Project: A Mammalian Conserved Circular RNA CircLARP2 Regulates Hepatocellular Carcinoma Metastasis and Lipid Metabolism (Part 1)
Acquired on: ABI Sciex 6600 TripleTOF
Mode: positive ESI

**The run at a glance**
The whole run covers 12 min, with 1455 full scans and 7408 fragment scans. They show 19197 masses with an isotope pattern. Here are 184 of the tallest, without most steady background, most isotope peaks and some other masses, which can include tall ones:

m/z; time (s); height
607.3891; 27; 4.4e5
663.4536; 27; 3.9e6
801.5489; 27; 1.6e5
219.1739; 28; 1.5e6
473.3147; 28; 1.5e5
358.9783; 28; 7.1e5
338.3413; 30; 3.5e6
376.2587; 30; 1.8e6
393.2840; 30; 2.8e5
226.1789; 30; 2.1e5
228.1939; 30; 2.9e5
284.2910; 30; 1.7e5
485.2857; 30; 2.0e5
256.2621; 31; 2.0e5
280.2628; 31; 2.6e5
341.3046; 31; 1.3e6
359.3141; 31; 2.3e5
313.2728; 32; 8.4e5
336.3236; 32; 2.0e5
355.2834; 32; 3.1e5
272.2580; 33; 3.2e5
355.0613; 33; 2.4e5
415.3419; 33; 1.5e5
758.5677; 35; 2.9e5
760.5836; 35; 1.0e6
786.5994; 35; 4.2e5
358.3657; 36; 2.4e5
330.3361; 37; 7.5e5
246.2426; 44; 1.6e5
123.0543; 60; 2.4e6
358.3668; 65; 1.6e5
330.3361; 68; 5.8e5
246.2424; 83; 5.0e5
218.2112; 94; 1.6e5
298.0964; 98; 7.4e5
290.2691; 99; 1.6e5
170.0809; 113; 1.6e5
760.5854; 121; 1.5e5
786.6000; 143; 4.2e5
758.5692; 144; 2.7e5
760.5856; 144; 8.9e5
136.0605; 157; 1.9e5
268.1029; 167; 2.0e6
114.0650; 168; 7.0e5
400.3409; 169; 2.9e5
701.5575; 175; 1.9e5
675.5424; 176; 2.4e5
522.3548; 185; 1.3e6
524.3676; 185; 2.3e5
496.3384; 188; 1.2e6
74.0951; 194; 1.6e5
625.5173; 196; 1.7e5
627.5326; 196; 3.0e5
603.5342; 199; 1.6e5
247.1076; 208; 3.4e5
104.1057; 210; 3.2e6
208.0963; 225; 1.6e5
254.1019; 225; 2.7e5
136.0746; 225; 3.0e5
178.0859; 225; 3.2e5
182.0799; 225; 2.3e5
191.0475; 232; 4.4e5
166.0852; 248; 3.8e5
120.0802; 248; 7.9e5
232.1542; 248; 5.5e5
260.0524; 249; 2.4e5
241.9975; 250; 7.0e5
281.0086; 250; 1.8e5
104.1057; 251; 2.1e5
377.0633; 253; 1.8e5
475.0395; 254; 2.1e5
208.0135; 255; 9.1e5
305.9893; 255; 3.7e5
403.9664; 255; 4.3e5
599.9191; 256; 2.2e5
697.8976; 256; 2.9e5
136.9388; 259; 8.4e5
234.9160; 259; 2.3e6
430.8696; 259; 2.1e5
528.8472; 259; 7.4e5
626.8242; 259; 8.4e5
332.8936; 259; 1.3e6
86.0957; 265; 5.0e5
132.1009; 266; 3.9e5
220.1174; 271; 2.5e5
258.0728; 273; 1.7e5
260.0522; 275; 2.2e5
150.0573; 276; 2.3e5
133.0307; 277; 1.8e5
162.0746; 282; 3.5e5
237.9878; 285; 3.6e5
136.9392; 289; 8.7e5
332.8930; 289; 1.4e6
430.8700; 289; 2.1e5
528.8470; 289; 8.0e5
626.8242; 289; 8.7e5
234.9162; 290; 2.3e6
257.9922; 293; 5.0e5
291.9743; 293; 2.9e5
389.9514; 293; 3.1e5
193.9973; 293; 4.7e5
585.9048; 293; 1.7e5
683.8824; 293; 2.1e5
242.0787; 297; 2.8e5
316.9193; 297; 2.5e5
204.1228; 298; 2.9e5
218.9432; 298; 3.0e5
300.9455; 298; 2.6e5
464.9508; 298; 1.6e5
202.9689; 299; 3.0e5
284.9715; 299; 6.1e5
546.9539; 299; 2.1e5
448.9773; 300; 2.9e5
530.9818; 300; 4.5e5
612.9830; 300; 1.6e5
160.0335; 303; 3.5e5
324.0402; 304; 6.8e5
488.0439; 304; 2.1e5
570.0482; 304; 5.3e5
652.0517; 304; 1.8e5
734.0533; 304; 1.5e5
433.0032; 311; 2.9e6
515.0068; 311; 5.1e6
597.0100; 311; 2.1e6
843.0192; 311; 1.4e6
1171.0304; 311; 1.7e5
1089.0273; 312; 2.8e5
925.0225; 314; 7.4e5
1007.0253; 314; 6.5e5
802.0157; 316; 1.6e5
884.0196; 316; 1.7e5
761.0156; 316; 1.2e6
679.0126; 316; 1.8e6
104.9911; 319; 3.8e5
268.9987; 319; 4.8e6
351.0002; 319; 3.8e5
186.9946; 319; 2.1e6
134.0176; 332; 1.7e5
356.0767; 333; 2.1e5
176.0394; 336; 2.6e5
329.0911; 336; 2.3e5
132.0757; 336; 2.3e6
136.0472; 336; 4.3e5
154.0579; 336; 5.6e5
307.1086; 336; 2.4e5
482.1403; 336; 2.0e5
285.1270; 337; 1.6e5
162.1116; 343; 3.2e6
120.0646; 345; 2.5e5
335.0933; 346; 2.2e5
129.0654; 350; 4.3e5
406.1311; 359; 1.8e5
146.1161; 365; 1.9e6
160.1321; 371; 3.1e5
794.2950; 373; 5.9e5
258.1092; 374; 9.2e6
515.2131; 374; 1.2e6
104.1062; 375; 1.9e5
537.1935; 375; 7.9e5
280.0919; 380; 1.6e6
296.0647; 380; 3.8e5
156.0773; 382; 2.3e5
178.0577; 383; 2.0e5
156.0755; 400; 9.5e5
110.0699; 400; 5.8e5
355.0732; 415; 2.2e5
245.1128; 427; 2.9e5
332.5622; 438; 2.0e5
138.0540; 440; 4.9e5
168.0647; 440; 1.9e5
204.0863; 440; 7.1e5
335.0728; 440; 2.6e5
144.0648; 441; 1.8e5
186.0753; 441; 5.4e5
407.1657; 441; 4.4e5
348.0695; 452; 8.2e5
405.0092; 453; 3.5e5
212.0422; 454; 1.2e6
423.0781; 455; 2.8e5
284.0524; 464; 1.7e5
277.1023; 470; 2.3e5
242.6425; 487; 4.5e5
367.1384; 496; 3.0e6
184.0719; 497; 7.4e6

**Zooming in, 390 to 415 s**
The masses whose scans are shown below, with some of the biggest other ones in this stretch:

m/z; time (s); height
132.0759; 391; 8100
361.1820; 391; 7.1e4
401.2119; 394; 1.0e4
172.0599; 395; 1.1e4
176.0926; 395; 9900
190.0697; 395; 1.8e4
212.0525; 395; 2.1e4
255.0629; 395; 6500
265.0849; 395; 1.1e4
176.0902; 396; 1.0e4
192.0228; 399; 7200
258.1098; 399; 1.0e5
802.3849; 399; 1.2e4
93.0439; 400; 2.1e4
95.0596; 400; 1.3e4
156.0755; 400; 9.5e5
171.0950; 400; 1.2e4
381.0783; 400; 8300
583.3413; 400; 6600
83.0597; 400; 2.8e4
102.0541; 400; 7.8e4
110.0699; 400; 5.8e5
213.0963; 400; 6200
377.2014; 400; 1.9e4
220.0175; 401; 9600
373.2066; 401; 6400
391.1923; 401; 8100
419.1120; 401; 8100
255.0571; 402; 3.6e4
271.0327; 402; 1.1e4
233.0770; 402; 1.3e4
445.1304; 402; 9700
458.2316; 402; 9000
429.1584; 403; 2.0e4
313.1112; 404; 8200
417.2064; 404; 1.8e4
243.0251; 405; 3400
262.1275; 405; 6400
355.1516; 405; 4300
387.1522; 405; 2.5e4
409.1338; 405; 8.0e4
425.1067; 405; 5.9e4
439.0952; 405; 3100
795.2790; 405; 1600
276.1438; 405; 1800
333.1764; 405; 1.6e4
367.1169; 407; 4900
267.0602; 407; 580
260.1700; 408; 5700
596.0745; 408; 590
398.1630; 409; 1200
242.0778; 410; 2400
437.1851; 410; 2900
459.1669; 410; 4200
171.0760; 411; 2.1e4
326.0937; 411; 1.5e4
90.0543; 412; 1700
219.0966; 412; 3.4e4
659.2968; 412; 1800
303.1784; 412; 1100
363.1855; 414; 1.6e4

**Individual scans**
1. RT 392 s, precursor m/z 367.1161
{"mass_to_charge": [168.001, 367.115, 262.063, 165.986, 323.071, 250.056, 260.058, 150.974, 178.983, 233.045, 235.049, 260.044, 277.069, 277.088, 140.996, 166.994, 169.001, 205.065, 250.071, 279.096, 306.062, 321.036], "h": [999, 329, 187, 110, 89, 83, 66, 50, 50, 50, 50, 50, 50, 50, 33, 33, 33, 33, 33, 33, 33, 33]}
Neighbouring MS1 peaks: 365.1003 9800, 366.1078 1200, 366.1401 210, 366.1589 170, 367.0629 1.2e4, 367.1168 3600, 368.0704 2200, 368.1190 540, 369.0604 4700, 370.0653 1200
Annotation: Candidate ion formulas, none certain: C13H23N2O8S+ 0.28. The spectrum may be mixed.

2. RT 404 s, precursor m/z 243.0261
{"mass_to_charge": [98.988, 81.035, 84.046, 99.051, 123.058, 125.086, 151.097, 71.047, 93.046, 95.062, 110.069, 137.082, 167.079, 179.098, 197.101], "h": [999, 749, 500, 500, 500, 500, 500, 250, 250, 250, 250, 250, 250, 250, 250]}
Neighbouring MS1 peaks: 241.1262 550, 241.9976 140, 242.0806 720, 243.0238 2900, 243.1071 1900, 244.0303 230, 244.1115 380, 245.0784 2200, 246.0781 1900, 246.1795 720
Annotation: Best ion formula, uncertain: C6H12O8P+. A better scan would help confirm this. Some main peaks are unassigned, so the spectrum may be mixed.

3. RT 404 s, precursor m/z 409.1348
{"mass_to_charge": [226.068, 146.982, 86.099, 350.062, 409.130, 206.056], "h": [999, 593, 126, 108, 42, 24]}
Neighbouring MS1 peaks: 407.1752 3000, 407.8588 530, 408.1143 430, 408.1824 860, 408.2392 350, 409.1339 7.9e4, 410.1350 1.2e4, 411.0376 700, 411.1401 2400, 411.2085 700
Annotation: Mass differences fit C3H9N to 350.062. Fragments: 350.062 C10H18NNaO9P+, 226.068 C8H13NNaO5+, 146.982 C2H5NaO4P+. Ion C13H27N2NaO9P+, likely [M+Na]+ of C13H27N2O9P; structure open. (p = 0.83).
Possible structures for C13H27N2O9P [M+Na]+ (probability):
  CC(=O)NC1C(OP(=O)([O-])OCC[N+](C)(C)C)OC(CO)C(O)C1O (in silico): 15%
  something else: 85%

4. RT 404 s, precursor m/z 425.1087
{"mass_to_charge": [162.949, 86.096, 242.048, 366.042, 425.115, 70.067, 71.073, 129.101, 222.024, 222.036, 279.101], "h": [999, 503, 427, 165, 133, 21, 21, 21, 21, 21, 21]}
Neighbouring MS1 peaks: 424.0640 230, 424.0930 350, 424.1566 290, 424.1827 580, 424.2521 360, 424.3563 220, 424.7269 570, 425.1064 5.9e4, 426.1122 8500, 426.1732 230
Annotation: Elutes with scan 3, and together they fit one molecule, C13H27N2O9P, as [M+Na]+ there and [M+K]+ here. So this ion is probably C13H27KN2O9P+.

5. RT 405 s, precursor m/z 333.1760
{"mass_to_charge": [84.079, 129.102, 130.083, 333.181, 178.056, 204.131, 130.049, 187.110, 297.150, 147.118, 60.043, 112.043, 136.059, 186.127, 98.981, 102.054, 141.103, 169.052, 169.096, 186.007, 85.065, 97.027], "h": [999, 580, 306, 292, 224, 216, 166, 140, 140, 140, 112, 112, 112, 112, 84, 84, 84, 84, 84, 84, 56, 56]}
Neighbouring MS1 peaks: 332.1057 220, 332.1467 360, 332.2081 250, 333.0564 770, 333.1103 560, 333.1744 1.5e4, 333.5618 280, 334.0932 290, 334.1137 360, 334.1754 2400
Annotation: Fragments with one fitting formula: 102.054 C4H8NO2+.

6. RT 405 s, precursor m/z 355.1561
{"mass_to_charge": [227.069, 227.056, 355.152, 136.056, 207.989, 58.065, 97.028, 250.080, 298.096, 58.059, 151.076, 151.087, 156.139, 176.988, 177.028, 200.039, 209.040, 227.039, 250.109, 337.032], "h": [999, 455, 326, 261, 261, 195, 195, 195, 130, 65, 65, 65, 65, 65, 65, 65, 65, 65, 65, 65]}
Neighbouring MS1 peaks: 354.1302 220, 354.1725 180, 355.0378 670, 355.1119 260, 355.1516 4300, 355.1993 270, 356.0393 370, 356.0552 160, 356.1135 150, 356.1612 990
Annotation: Fragments with one fitting formula: 156.139 C9H18NO+, 58.065 C3H8N+.

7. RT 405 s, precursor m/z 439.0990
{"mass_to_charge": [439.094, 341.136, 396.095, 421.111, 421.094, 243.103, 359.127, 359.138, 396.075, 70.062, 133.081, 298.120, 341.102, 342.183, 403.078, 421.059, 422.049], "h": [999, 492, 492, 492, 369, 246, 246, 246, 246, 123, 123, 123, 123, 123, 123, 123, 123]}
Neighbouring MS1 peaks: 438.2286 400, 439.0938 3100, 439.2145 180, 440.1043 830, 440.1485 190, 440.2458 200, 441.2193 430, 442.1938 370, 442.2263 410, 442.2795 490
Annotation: Mass differences fit 2 H2O to 403.078, HNCO to 396.095.

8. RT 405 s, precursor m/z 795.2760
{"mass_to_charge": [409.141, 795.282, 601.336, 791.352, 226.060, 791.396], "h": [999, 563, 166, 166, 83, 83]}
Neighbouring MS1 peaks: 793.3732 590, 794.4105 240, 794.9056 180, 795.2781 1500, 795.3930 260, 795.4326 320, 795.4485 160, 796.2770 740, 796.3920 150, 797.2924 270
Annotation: Appears at about the same time as scan 3, and together they fit one molecule, C13H27N2O9P, as [M+Na]+ there and [2M+Na]+ here. So this ion is probably C26H54N4NaO18P2+.

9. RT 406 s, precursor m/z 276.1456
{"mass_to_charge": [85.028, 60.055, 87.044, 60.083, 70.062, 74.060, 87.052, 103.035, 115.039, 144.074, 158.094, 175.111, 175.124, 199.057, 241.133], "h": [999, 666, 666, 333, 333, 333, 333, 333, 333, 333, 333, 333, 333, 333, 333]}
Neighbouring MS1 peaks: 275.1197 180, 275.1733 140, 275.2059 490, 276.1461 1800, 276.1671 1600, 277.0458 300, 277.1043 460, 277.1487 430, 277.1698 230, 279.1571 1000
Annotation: Best ion formula, uncertain: C12H22NO6+. A better scan would help confirm this. The spectrum may be mixed.

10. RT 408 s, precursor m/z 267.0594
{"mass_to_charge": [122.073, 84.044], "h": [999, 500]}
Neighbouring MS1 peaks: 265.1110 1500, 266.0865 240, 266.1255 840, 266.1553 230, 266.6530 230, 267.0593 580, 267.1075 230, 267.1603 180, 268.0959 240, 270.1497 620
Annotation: Ion C9H12N2NaO6+, likely [M+Na]+ of C9H12N2O6; structure open. This ion alone may not settle the call. (p = 0.78) The spectrum may be mixed.

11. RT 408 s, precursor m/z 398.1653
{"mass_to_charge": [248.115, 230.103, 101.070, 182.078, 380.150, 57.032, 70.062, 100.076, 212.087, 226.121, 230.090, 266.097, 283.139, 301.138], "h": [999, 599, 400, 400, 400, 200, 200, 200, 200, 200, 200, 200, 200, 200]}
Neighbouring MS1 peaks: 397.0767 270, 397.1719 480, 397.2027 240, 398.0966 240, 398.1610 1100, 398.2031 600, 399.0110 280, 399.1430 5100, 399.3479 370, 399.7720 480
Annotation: Fragments with one fitting formula: 101.070 C4H9N2O+, 57.032 C3H5O+.

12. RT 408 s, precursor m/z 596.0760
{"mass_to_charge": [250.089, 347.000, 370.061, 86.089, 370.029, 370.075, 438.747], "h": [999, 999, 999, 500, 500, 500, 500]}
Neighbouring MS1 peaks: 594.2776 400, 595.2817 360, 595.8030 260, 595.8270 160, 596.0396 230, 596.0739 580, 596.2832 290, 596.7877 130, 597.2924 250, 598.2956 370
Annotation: [M+Na]+ of C16H25N5O14P2; a weak lead is COC1OC(COP(=O)(O)OP(=O)(O)OCC2OC(n3cnc4c(N)ncnc43)C(O)C2O)C(O)C1O or something close to it. This ion alone may not settle the call. (p = 0.51) The spectrum may be mixed.

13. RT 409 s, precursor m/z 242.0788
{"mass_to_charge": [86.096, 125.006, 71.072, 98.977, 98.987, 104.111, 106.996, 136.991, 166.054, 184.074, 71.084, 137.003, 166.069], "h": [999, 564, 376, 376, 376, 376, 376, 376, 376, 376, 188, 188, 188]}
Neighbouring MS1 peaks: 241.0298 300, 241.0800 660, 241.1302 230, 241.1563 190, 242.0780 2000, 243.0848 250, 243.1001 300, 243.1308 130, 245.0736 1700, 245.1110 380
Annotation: Fragments with one fitting formula: 86.096 C5H12N+, 71.084 C5H11+.

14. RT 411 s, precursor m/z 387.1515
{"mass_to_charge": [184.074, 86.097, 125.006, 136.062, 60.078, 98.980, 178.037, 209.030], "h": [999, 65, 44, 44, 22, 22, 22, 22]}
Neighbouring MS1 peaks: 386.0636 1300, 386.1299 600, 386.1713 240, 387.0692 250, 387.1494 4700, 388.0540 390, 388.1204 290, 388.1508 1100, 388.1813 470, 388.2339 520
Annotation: Appears at about the same time as scan 3, and the two masses fit one molecule, C13H27N2O9P, as [M+Na]+ there and [M+H]+ here. That would make the ion C13H28N2O9P+.
Possible structures for C13H27N2O9P [M+H]+ (probability):
  CC(=O)NC1C(OP(=O)([O-])OCC[N+](C)(C)C)OC(CO)C(O)C1O (in silico): 11%
  something else: 89%

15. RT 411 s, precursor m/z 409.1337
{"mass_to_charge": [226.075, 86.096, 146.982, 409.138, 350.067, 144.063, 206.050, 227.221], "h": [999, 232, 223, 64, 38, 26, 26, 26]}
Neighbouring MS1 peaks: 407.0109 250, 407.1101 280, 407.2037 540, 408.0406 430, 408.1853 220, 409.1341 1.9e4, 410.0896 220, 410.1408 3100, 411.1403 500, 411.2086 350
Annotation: Ion formula C13H27N2NaO9P+; adduct and structure open. This ion alone may not settle the call. (p = 0.96)

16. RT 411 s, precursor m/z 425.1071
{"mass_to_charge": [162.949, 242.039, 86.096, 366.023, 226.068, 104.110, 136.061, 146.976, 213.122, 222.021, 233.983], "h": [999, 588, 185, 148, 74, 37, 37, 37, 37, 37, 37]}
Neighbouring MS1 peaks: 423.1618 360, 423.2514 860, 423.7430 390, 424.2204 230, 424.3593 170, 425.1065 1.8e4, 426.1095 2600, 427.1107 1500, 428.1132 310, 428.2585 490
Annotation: Elutes with scan 3, and together they fit one molecule, C13H27N2O9P, as [M+Na]+ there and [M+K]+ here. The ion is then C13H27KN2O9P+.

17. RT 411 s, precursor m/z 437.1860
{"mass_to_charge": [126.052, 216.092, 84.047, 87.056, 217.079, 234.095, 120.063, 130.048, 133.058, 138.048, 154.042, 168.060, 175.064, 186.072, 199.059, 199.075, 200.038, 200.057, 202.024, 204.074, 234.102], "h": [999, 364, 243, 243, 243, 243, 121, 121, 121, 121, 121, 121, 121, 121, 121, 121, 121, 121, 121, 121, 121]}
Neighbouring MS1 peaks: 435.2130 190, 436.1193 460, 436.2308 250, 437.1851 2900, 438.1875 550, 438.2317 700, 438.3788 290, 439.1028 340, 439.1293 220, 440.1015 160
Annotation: [2M+H]+ of C8H14N2O5, probably CC(NC(=O)CCC(N)C(=O)O)C(=O)O. This ion alone may not settle the call. (p = 0.73)

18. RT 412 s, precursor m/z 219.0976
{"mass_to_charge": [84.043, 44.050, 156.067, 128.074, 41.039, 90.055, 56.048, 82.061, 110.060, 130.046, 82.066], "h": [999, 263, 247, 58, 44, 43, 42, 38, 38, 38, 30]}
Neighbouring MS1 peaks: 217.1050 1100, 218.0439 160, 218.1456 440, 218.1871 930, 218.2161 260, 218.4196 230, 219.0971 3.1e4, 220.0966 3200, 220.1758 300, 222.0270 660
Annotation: Neutral losses: C5H7NO3 (pyroglutamic acid) to 90.055. Putatively Gamma-Glutamylalanine (C8H14N2O5, [M+H]+): C(=O)(O)C(C)NC(=O)CCC(N)C(=O)O

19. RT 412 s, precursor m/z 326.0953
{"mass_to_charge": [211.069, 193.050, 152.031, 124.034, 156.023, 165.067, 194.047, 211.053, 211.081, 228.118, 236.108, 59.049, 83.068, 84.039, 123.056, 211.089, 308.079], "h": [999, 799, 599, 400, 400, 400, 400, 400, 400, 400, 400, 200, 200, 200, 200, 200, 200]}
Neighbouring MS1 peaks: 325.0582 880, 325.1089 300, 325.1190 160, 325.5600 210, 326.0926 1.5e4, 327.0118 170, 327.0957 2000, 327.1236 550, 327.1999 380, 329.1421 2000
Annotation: Mass differences fit H3PO4 to 228.118. Fragments with one fitting formula: 59.049 C3H7O+.

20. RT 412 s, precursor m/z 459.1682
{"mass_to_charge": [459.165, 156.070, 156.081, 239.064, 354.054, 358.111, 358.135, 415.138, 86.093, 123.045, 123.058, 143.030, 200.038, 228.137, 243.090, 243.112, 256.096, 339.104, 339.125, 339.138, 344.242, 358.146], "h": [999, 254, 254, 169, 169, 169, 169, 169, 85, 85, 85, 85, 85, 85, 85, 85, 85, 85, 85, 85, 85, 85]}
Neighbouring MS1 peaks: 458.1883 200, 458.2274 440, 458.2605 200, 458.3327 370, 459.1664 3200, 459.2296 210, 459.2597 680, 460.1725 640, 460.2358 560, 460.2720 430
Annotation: Appears at about the same time as scan 17, and the two masses fit one molecule, C8H14N2O5, as [2M+H]+ there and [2M+Na]+ here. [2M+Na]+ of C8H14N2O5, probably CC(NC(=O)CCC(N)C(=O)O)C(=O)O. This ion alone may not settle the call. (p = 0.76)

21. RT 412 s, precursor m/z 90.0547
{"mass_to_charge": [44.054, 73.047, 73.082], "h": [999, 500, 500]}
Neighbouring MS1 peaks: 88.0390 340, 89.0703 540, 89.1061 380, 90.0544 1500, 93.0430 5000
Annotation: Best ion formula, uncertain: C3H8NO2+. May be an in-source fragment. Some main peaks are unassigned, so the spectrum may be mixed.

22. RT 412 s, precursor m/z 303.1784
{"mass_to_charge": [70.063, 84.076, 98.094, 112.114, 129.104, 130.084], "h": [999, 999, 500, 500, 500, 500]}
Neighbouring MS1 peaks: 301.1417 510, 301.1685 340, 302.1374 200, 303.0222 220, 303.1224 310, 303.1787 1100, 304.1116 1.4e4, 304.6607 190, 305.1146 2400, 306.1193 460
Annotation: Best ion formula, uncertain: C11H23N6O4+. The call may need more than this one scan.

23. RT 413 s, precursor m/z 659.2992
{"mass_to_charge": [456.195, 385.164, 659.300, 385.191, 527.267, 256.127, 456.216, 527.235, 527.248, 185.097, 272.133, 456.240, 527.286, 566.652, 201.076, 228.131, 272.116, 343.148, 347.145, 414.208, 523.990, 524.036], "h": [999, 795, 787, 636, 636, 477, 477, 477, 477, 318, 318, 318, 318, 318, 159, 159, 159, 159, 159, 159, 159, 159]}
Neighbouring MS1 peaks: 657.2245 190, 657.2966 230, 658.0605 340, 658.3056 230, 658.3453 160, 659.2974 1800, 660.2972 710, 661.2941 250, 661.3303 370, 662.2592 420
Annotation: Mass differences fit C8H13NO5 to 456.216.

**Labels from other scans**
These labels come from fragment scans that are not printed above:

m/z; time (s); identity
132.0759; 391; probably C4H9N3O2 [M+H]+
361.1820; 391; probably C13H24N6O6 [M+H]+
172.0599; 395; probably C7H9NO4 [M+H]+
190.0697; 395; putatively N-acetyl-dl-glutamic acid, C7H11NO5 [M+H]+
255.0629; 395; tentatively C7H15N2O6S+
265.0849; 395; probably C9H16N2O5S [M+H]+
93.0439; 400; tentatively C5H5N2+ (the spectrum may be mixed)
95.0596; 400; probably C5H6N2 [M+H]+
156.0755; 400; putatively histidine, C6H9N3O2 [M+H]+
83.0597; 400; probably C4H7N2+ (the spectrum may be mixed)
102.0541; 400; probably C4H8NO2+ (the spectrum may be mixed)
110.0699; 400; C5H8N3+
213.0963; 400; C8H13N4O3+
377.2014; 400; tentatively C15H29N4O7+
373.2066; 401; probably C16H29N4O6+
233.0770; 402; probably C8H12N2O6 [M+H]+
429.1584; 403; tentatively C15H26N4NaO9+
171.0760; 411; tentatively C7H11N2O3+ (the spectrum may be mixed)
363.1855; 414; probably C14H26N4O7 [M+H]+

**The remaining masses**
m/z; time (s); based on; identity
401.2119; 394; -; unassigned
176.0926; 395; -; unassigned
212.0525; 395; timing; probably [M+Na]+ of the molecule that gives 190.0697 (putatively N-acetyl-dl-glutamic acid)
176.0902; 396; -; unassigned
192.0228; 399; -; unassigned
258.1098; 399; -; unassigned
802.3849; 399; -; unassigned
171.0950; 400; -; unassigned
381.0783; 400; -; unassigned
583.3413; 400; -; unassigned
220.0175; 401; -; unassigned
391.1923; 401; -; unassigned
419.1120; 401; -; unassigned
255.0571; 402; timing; probably [M+Na]+ of the molecule that gives 233.0770 (C8H12N2O6)
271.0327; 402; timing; probably [M+K]+ of the molecule that gives 233.0770 (C8H12N2O6)
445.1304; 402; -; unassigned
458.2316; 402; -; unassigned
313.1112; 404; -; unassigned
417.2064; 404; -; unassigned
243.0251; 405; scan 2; tentatively C6H12O8P+ (the spectrum may be mixed)
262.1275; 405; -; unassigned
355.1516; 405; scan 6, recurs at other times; unassigned (perhaps background, or a peak's tail)
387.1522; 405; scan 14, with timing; probably [M+H]+ of the molecule that gives 409.1338 (C13H27N2O9P)
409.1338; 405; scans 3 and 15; probably C13H27N2O9P [M+Na]+
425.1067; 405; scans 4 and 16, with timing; probably [M+K]+ of the molecule that gives 409.1338 (C13H27N2O9P)
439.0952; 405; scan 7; unassigned
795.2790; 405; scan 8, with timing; probably [2M+Na]+ of the molecule that gives 409.1338 (C13H27N2O9P)
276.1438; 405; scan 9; tentatively C12H22NO6+ (the spectrum may be mixed)
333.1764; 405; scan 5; unassigned
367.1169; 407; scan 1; unassigned
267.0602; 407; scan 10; probably C9H12N2O6 [M+Na]+ (the spectrum may be mixed)
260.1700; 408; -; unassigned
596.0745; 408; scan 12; tentatively COC1OC(COP(=O)(O)OP(=O)(O)OCC2OC(n3cnc4c(N)ncnc43)C(O)C2O)C(O)C1O or an isomer, C16H25N5O14P2 [M+Na]+ (the spectrum may be mixed)
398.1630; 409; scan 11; unassigned
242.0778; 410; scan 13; unassigned
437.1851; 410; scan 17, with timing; probably [2M+H]+ of the molecule that gives 459.1669 (likely CC(NC(=O)CCC(N)C(=O)O)C(=O)O)
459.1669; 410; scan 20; likely CC(NC(=O)CCC(N)C(=O)O)C(=O)O, C8H14N2O5 [2M+Na]+
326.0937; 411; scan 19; unassigned
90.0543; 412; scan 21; tentatively C3H8NO2+ (the spectrum may be mixed)
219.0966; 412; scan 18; putatively Gamma-Glutamylalanine, C8H14N2O5 [M+H]+
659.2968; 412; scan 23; unassigned
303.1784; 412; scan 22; tentatively C11H23N6O4+

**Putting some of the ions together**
- At 395 s, 2 masses probably come from one molecule, putatively N-acetyl-dl-glutamic acid (C7H11NO5): 190.0697 [M+H]+ and 212.0525 [M+Na]+.
- At 402 s, 3 masses probably come from one molecule, C8H12N2O6: 233.0770 [M+H]+, 255.0571 [M+Na]+ and 271.0327 [M+K]+.
- At 405 s, 4 masses probably come from one molecule, C13H27N2O9P: 409.1338 [M+Na]+, 387.1522 [M+H]+, 425.1067 [M+K]+ and 795.2790 [2M+Na]+.
- At 410 s, 2 masses probably come from one molecule, likely CC(NC(=O)CCC(N)C(=O)O)C(=O)O (C8H14N2O5): 459.1669 [2M+Na]+ and 437.1851 [2M+H]+.